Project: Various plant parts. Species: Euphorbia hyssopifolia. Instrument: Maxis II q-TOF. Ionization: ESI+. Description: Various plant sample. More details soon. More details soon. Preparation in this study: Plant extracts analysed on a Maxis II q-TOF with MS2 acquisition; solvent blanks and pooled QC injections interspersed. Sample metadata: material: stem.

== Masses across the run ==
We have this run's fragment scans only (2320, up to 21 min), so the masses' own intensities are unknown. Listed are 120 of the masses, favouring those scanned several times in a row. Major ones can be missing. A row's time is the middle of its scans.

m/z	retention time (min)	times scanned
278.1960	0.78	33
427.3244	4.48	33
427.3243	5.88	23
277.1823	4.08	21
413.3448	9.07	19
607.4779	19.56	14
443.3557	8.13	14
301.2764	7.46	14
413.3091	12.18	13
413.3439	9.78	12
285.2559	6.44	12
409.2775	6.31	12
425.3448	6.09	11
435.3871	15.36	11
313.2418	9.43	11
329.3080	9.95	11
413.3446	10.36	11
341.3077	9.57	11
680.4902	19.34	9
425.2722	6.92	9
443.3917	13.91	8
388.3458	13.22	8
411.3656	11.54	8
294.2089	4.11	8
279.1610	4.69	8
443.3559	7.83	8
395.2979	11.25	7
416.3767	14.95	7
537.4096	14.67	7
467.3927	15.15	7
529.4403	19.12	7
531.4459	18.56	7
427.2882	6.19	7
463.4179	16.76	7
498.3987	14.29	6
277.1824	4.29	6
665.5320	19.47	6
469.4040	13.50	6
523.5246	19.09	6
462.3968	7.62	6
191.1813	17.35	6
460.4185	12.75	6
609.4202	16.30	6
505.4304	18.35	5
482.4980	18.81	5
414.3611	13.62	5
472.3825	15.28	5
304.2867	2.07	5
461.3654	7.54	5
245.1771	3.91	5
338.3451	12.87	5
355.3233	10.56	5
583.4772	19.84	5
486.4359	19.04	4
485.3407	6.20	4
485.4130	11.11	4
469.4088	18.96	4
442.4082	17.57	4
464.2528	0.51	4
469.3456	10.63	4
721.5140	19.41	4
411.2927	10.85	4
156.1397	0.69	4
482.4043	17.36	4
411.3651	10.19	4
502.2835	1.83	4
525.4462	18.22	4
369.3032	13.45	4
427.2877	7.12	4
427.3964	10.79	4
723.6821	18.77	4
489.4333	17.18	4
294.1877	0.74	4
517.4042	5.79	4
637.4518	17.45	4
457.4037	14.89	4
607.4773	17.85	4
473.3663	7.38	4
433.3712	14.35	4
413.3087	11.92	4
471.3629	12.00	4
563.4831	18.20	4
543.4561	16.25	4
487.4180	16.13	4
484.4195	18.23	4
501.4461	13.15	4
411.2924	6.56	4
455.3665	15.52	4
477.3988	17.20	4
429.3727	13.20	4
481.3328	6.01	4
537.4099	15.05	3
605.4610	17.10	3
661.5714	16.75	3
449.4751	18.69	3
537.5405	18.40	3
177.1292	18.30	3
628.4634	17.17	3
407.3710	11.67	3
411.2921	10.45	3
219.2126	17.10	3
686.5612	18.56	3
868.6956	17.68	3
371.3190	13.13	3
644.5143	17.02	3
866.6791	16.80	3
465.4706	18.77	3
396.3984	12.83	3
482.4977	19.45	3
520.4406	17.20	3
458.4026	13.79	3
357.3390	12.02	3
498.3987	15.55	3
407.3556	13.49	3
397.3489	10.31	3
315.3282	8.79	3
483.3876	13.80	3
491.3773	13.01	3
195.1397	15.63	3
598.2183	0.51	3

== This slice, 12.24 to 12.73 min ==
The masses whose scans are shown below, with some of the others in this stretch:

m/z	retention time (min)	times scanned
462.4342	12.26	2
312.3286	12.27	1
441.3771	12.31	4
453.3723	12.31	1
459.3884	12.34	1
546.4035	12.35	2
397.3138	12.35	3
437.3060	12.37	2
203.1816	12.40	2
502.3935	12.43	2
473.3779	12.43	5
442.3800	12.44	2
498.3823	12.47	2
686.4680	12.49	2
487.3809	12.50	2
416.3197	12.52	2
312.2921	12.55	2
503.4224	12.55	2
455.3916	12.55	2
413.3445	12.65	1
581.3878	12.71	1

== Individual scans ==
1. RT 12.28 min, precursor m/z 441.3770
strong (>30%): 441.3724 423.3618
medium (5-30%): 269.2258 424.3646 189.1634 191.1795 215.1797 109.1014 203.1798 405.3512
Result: Composition C30H49O2+; not identified further.

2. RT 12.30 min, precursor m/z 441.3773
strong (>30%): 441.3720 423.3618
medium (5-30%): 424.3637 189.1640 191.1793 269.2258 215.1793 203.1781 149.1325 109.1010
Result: Composition C30H49O2+; not identified further.

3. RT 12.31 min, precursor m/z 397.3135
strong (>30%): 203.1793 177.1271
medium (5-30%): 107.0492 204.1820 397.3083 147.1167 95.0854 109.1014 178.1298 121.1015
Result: Best ion formula, uncertain: C27H41O2+. May be an in-source fragment.

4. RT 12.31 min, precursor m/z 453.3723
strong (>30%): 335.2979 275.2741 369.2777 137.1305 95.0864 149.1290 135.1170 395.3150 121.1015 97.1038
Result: Unknown.

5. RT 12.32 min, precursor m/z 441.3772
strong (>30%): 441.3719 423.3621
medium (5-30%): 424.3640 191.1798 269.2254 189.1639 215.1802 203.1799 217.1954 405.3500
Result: Composition C30H49O2+; not identified further.

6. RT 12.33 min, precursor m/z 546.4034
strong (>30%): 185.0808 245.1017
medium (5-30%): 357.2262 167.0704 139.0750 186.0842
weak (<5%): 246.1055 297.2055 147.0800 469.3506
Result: C29H56NO8+; most likely C29H52O8 as [M+NH4]+. No structure assigned.

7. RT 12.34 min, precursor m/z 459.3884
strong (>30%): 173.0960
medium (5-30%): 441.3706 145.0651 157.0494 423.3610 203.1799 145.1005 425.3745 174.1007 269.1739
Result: C30H51O3+; most likely C30H50O3 as [M+H]+. No structure assigned.
Structure candidates for C30H50O3 [M+H]+, most likely first:
soyasapogenol B, CC1(C)CC(O)C2(C)CCC3(C)C(=CCC4C5(C)CCC(O)C(C)(CO)C5CCC43C)C2C1: 0.10
other: 0.90

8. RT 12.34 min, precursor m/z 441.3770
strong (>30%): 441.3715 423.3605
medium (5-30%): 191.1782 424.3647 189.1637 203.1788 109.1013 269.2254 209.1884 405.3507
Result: Composition C30H49O2+; not identified further.

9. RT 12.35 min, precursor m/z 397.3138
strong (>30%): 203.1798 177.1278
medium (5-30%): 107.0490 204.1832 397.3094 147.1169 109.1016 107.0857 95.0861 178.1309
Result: Best ion formula, uncertain: C27H41O2+. May be an in-source fragment.

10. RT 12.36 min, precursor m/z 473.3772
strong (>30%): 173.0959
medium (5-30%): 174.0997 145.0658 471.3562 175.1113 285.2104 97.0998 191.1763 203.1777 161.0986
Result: Best ion formula, uncertain: C29H49N2O3+.

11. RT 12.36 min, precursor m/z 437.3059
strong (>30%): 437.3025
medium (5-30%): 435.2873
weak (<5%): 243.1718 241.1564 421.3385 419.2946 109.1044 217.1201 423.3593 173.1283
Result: C27H42NaO3+; most likely C27H42O3 as [M+Na]+. No structure assigned.

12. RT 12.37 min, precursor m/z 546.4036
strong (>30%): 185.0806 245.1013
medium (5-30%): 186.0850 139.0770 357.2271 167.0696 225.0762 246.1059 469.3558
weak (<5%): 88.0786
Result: C29H56NO8+; most likely C29H52O8 as [M+NH4]+. No structure assigned.

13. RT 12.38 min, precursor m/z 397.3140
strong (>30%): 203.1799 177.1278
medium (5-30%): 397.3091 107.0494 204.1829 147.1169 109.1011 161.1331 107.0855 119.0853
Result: Best ion formula, uncertain: C27H41O2+. May be an in-source fragment.

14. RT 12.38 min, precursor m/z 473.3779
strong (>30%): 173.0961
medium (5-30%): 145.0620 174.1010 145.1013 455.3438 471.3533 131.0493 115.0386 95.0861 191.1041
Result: Low-mass fragments fit 145.1013 C11H13+, 115.0386 C5H7O3+, 95.0861 C7H11+.

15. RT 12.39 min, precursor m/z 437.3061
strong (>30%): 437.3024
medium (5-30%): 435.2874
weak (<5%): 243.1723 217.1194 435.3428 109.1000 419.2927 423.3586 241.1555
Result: C27H42NaO3+; most likely C27H42O3 as [M+Na]+. No structure assigned.

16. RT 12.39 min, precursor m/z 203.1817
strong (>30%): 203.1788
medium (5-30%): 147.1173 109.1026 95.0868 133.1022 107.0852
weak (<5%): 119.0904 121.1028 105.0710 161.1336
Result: Precursor loses C3H6 to 161.1336. Composition C15H23+; not identified further. A better scan would help confirm this.

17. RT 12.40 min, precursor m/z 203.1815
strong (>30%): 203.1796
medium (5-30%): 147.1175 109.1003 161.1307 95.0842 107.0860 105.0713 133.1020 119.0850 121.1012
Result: C15H23+; most likely C15H24O as [M+H-H2O]+. No structure assigned. A better scan would help confirm this.

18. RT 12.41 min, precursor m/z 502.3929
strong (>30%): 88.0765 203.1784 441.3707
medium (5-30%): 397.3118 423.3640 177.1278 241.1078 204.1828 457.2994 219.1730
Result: Best ion formula, uncertain: C31H52NO4+.

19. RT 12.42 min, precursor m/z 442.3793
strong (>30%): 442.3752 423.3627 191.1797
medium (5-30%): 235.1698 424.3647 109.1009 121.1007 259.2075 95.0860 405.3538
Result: Composition C30H49O2+; not identified further. The selected precursor is its M+1 isotope peak.

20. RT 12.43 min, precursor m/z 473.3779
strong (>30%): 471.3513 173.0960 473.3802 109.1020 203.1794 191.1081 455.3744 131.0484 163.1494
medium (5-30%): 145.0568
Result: No annotation.

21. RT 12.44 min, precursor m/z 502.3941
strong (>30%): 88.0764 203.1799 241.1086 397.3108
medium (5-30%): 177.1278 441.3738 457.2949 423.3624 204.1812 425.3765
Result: Best ion formula, uncertain: C31H52NO4+.

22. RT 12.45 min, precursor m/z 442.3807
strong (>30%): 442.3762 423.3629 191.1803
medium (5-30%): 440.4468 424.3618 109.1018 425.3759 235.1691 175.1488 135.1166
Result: Best ion formula, uncertain: C30H49O2+. The selected precursor is its M+1 isotope peak.

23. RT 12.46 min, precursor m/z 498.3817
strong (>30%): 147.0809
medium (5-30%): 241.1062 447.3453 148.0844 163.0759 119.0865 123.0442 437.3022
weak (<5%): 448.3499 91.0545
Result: Best ion formula, uncertain: C28H52NO6+.

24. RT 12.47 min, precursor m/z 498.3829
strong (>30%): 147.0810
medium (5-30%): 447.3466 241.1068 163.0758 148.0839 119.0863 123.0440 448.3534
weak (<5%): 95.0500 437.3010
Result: Best ion formula, uncertain: C28H52NO6+.

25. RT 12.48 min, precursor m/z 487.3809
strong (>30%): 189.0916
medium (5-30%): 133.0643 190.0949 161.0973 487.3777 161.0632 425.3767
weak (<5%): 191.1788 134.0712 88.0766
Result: Best ion formula, uncertain: C31H51O4+. A better scan would help confirm this.

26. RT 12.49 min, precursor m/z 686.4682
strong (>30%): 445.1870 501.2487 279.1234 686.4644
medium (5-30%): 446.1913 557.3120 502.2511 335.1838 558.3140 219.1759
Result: C40H64NO8+; most likely C40H60O8 as [M+NH4]+. No structure assigned.
Structure candidates for C40H60O8 [M+NH4]+, most likely first:
CC(C)(C)c1cc(CCC(=O)OCC2(COC(=O)CCc3cc(C(C)(C)C)c(O)c(C(C)(C)C)c3)COCOC2)cc(C(C)(C)C)c1O (in silico): 0.17
other: 0.83

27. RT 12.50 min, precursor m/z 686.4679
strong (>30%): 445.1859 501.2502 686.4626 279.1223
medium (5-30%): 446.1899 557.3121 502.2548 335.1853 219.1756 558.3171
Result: C40H64NO8+; most likely C40H60O8 as [M+NH4]+. No structure assigned.
Structure candidates for C40H60O8 [M+NH4]+, most likely first:
CC(C)(C)c1cc(CCC(=O)OCC2(COC(=O)CCc3cc(C(C)(C)C)c(O)c(C(C)(C)C)c3)COCOC2)cc(C(C)(C)C)c1O (in silico): 0.17
other: 0.83

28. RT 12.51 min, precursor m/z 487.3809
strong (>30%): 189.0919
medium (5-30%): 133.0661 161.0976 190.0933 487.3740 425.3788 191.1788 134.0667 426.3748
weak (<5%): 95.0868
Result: Best ion formula, uncertain: C31H51O4+. A better scan would help confirm this.

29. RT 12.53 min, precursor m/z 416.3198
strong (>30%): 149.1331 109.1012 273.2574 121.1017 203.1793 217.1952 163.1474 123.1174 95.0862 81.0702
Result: Composition C26H42NO3+; not identified further. Class: Prenol lipids.

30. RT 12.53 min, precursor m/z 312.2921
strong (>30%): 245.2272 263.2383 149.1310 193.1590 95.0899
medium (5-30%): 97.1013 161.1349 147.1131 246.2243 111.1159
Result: Composition C19H38NO2+; not identified further.

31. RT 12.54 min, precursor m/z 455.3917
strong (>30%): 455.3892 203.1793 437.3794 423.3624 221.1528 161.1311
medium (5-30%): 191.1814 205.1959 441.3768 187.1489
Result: Composition C31H51O2+; not identified further.

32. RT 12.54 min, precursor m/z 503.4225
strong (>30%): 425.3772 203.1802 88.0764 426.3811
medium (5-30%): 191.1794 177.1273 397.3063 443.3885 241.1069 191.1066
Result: Low-mass fragments fit 88.0764 C4H10NO+. Formula candidates: C31H55N2O3+, score 0.16.

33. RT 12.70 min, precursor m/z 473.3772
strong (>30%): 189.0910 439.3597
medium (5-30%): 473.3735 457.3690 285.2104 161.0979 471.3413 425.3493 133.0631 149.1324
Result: No confident match or formula.

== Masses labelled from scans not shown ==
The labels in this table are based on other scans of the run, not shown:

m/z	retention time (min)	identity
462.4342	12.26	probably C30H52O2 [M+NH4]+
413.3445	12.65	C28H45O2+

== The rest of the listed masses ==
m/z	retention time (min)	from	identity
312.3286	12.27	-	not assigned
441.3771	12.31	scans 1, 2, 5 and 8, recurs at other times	C30H49O2+ (perhaps background, or a peak's tail)
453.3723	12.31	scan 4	not assigned
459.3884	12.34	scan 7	probably C30H50O3 [M+H]+
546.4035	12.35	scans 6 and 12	probably C29H52O8 [M+NH4]+
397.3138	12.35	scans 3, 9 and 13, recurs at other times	tentatively C27H41O2+ (perhaps background, or a peak's tail)
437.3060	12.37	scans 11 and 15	probably C27H42O3 [M+Na]+
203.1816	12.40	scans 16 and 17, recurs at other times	probably C15H24O [M+H-H2O]+ (perhaps background, or a peak's tail)
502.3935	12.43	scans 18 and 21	tentatively C31H52NO4+
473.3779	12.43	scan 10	tentatively C29H49N2O3+
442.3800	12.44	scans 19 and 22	perhaps an isotope peak of C30H49O2+
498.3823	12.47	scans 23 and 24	tentatively C28H52NO6+
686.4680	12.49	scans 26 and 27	probably C40H60O8 [M+NH4]+
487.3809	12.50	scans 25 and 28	tentatively C31H51O4+
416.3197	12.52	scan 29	C26H42NO3+
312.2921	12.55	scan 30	probably C19H38NO2+
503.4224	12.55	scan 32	not assigned
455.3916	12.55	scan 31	C31H51O2+
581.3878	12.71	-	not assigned